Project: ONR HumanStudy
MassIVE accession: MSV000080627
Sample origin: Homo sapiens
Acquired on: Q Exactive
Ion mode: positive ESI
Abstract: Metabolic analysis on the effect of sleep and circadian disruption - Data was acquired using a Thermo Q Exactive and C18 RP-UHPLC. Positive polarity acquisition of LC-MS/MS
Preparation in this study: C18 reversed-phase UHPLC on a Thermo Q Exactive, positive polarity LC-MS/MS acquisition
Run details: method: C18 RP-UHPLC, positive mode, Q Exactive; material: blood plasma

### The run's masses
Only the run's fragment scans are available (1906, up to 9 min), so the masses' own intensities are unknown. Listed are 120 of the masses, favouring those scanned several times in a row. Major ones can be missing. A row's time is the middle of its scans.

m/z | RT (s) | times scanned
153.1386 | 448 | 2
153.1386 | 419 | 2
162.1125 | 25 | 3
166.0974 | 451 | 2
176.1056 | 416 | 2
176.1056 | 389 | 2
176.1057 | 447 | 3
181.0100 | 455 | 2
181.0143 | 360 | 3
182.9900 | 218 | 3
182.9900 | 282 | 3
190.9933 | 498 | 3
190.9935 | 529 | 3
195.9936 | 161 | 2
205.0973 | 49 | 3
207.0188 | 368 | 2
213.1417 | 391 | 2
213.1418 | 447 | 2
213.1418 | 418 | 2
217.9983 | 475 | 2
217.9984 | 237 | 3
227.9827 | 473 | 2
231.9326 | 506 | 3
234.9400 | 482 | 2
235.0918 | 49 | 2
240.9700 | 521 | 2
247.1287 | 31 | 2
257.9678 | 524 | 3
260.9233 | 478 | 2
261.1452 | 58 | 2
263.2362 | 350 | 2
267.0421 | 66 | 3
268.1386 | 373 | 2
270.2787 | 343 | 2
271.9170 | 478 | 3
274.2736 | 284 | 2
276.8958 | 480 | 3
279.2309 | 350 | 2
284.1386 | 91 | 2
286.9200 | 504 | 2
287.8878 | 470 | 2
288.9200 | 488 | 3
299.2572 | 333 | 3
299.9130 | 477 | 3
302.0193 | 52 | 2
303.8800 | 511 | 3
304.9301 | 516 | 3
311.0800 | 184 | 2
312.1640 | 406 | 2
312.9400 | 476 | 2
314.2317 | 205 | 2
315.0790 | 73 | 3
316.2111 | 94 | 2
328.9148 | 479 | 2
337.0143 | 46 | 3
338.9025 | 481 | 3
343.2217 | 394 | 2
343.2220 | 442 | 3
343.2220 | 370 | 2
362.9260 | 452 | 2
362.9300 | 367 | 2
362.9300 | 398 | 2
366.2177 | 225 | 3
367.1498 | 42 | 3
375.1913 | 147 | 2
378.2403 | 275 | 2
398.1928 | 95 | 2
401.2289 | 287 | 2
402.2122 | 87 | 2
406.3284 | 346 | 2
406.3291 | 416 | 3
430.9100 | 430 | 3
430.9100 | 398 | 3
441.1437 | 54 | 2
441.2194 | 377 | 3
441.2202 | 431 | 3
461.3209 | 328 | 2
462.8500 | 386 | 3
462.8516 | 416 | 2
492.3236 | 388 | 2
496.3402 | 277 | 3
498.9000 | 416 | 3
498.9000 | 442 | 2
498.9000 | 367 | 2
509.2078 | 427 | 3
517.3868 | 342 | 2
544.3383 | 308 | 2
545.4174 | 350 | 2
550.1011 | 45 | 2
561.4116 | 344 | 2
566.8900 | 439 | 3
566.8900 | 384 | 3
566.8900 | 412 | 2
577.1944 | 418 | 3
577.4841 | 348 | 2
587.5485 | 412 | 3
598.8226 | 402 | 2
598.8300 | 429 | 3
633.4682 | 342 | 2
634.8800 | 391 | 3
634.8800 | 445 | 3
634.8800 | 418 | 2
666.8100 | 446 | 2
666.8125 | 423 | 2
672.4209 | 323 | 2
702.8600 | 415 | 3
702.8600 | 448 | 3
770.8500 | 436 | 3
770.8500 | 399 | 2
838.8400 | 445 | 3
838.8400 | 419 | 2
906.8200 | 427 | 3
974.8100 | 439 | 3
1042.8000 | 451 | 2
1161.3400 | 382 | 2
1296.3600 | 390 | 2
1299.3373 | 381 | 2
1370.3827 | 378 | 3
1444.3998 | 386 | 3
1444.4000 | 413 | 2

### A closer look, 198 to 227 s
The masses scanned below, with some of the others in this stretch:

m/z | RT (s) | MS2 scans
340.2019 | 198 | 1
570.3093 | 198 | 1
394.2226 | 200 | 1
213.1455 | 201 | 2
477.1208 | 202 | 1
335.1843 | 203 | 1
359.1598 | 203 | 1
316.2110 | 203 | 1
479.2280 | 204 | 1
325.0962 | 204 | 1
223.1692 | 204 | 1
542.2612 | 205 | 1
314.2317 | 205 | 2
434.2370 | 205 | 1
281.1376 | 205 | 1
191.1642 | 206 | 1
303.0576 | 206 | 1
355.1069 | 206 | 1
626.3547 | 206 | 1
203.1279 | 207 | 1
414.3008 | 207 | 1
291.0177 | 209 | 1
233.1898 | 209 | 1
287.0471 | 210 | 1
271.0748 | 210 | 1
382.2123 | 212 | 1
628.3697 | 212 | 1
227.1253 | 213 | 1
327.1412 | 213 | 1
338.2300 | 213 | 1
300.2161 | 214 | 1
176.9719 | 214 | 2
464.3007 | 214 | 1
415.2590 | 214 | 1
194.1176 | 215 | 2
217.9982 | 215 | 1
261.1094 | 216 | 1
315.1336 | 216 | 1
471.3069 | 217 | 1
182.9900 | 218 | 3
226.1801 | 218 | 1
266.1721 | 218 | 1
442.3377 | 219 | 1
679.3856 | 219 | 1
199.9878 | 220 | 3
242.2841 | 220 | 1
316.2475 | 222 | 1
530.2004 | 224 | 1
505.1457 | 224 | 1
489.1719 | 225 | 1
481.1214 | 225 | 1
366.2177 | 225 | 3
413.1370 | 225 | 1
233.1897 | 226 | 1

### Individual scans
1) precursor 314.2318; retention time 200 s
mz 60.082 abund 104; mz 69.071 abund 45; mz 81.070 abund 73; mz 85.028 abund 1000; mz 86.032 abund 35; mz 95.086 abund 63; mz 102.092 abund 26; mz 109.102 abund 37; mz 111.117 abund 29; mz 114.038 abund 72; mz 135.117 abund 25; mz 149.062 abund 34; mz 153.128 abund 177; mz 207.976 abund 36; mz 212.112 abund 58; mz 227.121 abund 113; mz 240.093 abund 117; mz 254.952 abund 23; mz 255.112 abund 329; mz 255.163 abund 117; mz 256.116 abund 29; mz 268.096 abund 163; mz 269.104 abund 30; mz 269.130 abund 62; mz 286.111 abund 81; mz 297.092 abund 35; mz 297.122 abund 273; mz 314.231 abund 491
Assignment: The ion is C17H32NO4+. Confidence 0.99.
Peaks:
m/z 314.231 C17H32NO4+ (precursor)
m/z 153.128 C10H17O+
m/z 95.086 C7H11+
m/z 85.028 C4H5O2+
m/z 81.070 C6H9+
m/z 69.071 C5H9+
m/z 60.082 C3H10N+

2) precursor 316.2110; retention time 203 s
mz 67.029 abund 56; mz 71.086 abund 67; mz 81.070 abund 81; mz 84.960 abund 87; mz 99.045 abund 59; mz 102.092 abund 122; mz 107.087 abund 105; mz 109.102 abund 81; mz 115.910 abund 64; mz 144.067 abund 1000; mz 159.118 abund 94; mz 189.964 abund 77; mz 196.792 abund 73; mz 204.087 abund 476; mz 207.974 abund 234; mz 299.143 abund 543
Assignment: Ion formula probably C16H30NO5+. Much of the strong signal is not assigned to this ion.

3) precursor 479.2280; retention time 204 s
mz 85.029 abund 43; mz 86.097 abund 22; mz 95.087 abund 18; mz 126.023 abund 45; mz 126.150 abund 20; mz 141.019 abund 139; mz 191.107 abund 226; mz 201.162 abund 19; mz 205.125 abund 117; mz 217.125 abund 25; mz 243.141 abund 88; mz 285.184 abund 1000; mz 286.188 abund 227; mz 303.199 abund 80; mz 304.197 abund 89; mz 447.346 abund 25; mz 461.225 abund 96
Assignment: Ion formula probably C25H35O9+. This scan alone may not settle the call. Confidence 0.89.
Peaks:
m/z 285.184 C19H25O2+
m/z 191.107 C12H15O2+
m/z 141.019 C6H5O4+
m/z 85.029 C4H5O2+

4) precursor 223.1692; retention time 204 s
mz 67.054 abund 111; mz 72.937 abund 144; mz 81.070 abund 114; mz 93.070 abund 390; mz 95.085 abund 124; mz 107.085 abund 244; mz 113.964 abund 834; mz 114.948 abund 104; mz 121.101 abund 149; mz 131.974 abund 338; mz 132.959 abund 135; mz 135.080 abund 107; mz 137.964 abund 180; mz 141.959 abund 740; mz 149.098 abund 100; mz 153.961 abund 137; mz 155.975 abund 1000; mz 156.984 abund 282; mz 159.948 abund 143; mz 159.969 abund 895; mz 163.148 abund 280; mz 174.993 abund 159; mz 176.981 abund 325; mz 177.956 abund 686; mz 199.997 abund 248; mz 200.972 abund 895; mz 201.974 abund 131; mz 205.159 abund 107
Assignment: Ion formula probably C14H23O2+. Much of the strong signal is not assigned to this ion.

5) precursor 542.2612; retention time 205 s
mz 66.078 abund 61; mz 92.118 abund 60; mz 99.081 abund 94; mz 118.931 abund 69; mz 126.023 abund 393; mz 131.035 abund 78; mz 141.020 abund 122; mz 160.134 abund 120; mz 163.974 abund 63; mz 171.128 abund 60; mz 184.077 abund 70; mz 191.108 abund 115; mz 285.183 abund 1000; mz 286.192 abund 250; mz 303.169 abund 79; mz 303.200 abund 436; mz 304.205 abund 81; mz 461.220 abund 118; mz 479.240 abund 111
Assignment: Fragments with one fitting formula: 160.134 C8H18NO2+, 99.081 C6H11O+.

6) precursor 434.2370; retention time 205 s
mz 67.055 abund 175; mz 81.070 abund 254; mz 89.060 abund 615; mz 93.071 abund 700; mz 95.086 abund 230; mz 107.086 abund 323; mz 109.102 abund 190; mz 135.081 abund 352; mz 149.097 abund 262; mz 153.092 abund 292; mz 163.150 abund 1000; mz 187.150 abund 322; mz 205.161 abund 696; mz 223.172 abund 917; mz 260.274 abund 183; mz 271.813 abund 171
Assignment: Ion formula probably C20H36NO9+. This scan alone may not settle the call.

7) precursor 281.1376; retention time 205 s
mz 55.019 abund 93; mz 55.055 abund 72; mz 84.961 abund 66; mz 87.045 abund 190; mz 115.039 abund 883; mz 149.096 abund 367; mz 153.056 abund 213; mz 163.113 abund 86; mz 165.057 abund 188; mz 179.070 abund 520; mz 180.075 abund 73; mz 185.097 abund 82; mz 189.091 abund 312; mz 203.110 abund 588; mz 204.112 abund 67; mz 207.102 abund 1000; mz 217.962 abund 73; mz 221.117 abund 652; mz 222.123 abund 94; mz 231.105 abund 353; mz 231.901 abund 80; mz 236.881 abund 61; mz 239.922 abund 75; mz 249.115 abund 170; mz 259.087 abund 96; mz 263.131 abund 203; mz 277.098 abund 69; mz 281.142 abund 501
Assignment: Neutral losses: C2H4O2 to 221.117, C5H8O4 to 149.096. Formula candidates: C15H21O5+ 0.90. If right, neutral C15H20O5, [M+H]+. Under C15H21O5+: fragments: 221.117 C13H17O3+, 207.102 C12H15O3+, 189.091 C12H13O2+, 179.070 C10H11O3+, 149.096 C10H13O+, 115.039 C5H7O3+, 87.045 C4H7O2+, 55.055 C4H7+, 55.019 C3H3O+.

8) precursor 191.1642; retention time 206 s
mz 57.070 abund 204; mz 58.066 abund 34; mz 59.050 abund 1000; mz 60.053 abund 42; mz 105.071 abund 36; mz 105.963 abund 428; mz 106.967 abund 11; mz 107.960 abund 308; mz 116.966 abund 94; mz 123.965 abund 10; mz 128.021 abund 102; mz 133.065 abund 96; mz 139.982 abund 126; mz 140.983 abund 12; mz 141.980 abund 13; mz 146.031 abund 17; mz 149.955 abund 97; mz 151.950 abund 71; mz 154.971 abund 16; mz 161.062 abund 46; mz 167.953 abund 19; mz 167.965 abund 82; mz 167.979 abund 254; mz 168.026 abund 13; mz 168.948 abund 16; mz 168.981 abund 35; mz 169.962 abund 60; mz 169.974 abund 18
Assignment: Ion formula probably C10H23O3+. Much of the strong signal is not assigned to this ion.

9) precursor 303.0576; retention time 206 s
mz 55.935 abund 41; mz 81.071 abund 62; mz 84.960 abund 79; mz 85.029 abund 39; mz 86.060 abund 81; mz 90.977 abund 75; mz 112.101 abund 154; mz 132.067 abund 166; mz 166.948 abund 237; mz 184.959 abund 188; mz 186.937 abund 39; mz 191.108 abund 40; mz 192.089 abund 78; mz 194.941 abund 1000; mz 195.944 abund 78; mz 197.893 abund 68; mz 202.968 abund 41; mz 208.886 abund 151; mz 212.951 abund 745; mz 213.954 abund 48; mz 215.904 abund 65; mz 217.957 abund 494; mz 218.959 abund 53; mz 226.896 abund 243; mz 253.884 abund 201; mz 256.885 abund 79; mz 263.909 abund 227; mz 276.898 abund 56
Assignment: Likely inorganic or metal-containing ion. Confidence 0.80.

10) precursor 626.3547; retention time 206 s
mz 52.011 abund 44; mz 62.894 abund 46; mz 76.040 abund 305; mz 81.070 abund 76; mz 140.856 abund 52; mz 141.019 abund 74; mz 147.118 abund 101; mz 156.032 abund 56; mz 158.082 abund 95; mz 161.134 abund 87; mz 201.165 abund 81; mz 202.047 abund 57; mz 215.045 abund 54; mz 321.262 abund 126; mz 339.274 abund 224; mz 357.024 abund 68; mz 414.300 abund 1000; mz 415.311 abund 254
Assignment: [M+H]+ of C32H51NO11; a weak lead is Glycochenodeoxycholic acid 3-glucuronide, CC(CCC(=O)NCC(=O)O)C1CCC2C3C(O)CC4CC(OC5OC(C(=O)O)C(O)C(O)C5O)CCC4(C)C3CCC12C or something close to it. Confidence 0.51. Class: Steroids and steroid derivatives.
Peaks:
m/z 415.311 C26H41NO3+•
m/z 414.300 C26H40NO3+
m/z 321.262 C17H37O5+
m/z 158.082 C7H12NO3+
m/z 141.019 C6H5O4+
m/z 81.070 C6H9+
m/z 76.040 C2H6NO2+
Ranked candidates for C32H51NO11 [M+H]+:
Glycochenodeoxycholic acid 3-glucuronide, CC(CCC(=O)NCC(=O)O)C1CCC2C3C(O)CC4CC(OC5OC(C(=O)O)C(O)C(O)C5O)CCC4(C)C3CCC12C 0.17
CC(CCC(=O)NCC(=O)O)C1CCC2C3CCC4CC(OC5OC(C(=O)O)C(O)C(O)C5O)CCC4(C)C3CC(O)C12C (in silico) 0.04
something else 0.79

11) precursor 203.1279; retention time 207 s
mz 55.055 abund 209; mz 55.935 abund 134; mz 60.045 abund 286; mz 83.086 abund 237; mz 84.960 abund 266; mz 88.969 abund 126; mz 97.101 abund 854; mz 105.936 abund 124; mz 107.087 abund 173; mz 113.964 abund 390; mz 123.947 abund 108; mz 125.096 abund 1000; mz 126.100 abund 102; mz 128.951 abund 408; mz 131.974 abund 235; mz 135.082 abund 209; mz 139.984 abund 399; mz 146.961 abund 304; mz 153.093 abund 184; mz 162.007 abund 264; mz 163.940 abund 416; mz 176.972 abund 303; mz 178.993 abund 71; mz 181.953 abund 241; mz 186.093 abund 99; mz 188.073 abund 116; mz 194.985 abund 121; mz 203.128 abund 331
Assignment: [M+H]+ of C10H18O4; a weak lead is Sebacic acid, O=C(O)CCCCCCCCC(=O)O or something close to it. Much of the strong signal is not assigned to this ion.

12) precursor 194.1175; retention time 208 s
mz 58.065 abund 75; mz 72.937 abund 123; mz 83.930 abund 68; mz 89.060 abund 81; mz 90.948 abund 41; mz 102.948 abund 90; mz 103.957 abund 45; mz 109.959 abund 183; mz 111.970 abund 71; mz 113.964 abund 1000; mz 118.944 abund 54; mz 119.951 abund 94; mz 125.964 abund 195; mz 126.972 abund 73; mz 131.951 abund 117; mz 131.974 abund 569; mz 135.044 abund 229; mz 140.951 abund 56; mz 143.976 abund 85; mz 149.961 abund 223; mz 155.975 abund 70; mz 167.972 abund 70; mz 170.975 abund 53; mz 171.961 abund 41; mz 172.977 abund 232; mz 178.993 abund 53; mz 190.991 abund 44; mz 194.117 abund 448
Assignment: Ion formula probably C11H16NO2+. Much of the strong signal is not assigned to this ion.

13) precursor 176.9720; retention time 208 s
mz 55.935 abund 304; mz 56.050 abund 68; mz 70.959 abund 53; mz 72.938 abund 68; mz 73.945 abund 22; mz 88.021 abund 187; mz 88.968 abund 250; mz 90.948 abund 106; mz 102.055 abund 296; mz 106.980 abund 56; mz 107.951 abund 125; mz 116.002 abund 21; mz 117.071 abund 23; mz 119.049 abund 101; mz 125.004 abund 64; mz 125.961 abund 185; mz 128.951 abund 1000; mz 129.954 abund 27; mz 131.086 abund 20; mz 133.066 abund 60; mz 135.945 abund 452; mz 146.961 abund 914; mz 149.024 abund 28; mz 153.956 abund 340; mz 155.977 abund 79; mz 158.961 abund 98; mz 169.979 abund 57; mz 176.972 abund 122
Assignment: Likely inorganic or metal-containing ion. Confidence 0.80.

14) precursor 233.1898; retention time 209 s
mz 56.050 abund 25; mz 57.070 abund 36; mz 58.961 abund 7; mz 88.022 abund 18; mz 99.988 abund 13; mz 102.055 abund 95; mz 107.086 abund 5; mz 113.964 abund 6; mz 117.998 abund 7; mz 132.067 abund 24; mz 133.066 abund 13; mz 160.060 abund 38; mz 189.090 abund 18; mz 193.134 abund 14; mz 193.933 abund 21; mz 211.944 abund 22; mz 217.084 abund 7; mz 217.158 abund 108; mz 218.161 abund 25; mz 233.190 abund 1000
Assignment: Ion formula probably C16H25O+. The call may need more than this one scan.

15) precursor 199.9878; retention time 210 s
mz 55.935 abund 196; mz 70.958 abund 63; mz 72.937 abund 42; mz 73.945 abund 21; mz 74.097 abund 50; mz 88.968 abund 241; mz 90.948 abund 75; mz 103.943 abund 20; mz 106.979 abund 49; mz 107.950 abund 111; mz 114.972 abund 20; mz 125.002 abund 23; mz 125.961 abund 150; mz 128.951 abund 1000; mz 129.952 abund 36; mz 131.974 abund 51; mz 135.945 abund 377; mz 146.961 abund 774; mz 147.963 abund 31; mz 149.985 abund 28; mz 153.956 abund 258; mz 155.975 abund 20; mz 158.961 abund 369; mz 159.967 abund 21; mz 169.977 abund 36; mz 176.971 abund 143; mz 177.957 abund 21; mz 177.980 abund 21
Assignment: Likely inorganic or metal-containing ion. Confidence 0.80.

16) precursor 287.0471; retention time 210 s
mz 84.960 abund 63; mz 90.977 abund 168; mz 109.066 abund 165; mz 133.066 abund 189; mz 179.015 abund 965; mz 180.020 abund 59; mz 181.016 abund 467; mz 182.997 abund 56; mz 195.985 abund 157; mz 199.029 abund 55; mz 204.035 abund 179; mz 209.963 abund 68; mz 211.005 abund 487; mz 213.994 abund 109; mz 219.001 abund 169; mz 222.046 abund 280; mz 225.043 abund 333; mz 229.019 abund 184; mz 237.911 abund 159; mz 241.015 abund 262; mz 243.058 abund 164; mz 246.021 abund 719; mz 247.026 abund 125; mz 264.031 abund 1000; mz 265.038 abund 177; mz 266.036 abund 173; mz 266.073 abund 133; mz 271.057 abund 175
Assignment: Probably not a sample metabolite as such: iron adduct ion, FeC13H15N2O2+. Confidence 0.63.

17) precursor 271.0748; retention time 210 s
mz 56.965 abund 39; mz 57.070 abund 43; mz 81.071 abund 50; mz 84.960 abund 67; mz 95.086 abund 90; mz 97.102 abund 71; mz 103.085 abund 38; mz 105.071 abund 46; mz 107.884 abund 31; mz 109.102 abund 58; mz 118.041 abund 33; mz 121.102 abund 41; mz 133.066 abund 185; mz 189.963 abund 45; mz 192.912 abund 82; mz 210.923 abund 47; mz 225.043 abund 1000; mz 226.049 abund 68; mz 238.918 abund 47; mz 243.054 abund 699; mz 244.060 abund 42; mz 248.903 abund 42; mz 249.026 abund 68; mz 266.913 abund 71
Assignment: Likely siloxane background ion. Confidence 0.95.

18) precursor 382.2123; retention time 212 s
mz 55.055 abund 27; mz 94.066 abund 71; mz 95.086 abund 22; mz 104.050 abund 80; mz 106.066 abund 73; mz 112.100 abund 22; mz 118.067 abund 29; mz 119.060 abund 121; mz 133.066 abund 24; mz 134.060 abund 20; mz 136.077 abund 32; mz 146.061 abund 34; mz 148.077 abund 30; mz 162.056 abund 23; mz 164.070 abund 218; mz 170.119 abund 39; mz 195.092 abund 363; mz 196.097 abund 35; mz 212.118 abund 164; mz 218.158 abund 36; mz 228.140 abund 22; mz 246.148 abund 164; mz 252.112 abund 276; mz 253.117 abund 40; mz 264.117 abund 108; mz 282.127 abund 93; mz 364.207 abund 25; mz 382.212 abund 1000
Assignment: Formula candidates: C22H28N3O3+ 0.61. If right, neutral C22H27N3O3, [M+H]+. Under C22H28N3O3+: assigned ions: 282.127 C21H16N+, 252.112 C15H14N3O+, 246.148 C15H20NO2+, 212.118 C13H14N3+, 195.092 C13H11N2+, 164.070 C9H10NO2+, 162.056 C9H8NO2+, 148.077 C9H10NO+, 134.060 C8H8NO+, 119.060 C7H7N2+, 106.066 C7H8N+, 104.050 C7H6N+, 95.086 C7H11+, 94.066 C6H8N+, 55.055 C4H7+.

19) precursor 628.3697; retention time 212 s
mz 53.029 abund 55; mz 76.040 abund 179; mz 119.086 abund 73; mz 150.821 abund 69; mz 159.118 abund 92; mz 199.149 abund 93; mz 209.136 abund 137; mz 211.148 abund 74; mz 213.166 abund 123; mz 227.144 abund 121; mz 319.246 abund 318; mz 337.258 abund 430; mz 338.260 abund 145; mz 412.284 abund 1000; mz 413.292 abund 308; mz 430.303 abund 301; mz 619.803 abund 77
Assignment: Likely formula C32H53NO11 ([M+H]+, ion C32H54NO11+). Confidence 0.96. Class: Steroids and steroid derivatives.
Peaks:
m/z 412.284 C23H40O6+•
m/z 337.258 C17H37O6+
m/z 227.144 C16H19O+
m/z 211.148 C16H19+
m/z 199.149 C15H19+
m/z 119.086 C9H11+
m/z 76.040 C2H6NO2+
Ranked candidates for C32H53NO11 [M+H]+:
CC(CCC(=O)NCC(=O)O)C1CCC2C3C(O)CC4CC(OC5OC(CO)C(O)C(O)C5O)CCC4(C)C3CC(O)C12C (in silico) 0.18
something else 0.82

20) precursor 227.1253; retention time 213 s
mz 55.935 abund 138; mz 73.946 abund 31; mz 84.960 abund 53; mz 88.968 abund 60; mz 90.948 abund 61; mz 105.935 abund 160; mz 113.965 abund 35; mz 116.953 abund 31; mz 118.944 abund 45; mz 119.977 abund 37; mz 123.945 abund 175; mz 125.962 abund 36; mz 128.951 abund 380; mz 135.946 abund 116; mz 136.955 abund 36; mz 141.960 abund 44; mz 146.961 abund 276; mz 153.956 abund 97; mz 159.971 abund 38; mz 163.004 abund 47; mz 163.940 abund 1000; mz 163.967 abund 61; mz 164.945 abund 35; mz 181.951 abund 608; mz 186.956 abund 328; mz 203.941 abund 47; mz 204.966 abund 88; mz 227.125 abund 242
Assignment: Likely inorganic or metal-containing ion. Confidence 0.80.

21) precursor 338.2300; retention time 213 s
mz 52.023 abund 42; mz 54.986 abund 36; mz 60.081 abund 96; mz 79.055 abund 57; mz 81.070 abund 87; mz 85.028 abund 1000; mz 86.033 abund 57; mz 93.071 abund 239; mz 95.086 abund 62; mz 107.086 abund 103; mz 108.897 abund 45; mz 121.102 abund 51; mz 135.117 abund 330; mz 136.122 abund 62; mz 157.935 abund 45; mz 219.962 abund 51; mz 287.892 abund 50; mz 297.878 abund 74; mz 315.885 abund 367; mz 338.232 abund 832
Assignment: The ion is C19H32NO4+. Confidence 1.00.
Peaks:
m/z 338.232 C19H32NO4+ (precursor)
m/z 135.117 C10H15+
m/z 107.086 C8H11+
m/z 95.086 C7H11+
m/z 93.071 C7H9+
m/z 85.028 C4H5O2+
m/z 81.070 C6H9+
m/z 79.055 C6H7+
m/z 60.081 C3H10N+

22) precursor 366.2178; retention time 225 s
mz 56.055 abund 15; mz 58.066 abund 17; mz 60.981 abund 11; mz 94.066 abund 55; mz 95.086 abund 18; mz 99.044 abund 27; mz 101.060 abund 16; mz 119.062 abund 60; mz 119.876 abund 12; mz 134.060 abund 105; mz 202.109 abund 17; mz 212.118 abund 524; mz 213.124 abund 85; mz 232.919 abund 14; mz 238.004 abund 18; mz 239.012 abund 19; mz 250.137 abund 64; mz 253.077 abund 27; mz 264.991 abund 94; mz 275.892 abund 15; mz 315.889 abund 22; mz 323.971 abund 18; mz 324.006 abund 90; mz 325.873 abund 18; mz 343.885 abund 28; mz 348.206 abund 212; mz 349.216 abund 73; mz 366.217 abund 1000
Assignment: The ion is C22H28N3O2+. Confidence 0.92.
Peaks:
m/z 366.217 C22H28N3O2+ (precursor)
m/z 349.216 C22H27N3O+•
m/z 348.206 C22H26N3O+ (loss of H2O)
m/z 212.118 C13H14N3+
m/z 134.060 C8H8NO+
m/z 99.044 C5H7O2+
m/z 94.066 C6H8N+

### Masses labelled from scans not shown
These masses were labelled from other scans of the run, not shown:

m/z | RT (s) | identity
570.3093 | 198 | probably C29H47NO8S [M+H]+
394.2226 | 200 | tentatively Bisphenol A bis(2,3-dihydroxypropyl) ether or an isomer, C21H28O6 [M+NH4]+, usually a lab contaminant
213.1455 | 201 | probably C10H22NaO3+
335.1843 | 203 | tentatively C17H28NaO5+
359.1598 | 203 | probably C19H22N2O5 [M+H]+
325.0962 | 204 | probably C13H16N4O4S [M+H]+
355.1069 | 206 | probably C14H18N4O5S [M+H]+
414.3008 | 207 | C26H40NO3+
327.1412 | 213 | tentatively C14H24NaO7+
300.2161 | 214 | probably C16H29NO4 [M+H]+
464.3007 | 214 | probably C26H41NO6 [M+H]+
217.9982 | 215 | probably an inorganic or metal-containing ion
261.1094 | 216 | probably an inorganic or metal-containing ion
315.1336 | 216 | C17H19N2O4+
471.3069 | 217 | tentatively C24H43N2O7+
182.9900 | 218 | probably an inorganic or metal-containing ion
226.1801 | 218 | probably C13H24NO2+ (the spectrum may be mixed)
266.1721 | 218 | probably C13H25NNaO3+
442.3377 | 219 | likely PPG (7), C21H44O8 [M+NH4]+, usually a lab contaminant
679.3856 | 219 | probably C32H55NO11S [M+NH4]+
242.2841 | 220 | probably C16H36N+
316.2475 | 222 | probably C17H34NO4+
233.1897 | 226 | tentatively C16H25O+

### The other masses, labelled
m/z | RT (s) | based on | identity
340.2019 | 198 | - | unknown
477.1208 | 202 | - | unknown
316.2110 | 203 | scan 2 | tentatively C16H30NO5+ (the spectrum may be mixed)
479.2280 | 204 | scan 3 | tentatively C25H35O9+
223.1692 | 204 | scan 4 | tentatively C14H23O2+ (the spectrum may be mixed)
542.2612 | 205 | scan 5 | unknown
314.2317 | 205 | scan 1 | C17H32NO4+
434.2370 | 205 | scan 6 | tentatively C20H36NO9+
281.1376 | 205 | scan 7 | unknown
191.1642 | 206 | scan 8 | tentatively C10H23O3+ (the spectrum may be mixed)
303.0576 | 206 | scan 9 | probably an inorganic or metal-containing ion
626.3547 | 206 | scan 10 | tentatively Glycochenodeoxycholic acid 3-glucuronide or an isomer, C32H51NO11 [M+H]+
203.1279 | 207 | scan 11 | tentatively Sebacic acid or an isomer, C10H18O4 [M+H]+ (the spectrum may be mixed)
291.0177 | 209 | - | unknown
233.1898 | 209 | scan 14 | tentatively C16H25O+
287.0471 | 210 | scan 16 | probably an iron adduct ion
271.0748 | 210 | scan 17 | probably a siloxane background ion
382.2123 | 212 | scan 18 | unknown
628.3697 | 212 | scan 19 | probably C32H53NO11 [M+H]+
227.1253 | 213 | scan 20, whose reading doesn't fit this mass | unknown
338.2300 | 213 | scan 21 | C19H32NO4+
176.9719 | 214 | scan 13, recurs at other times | probably an inorganic or metal-containing ion (perhaps background, or a peak's tail)
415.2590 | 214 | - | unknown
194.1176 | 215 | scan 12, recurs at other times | tentatively C11H16NO2+ (the spectrum may be mixed) (perhaps background, or a peak's tail)
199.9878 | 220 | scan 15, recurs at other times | probably an inorganic or metal-containing ion (perhaps background, or a peak's tail)
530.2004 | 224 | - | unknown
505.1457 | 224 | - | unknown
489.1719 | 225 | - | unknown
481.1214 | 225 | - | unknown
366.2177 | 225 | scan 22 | C22H28N3O2+
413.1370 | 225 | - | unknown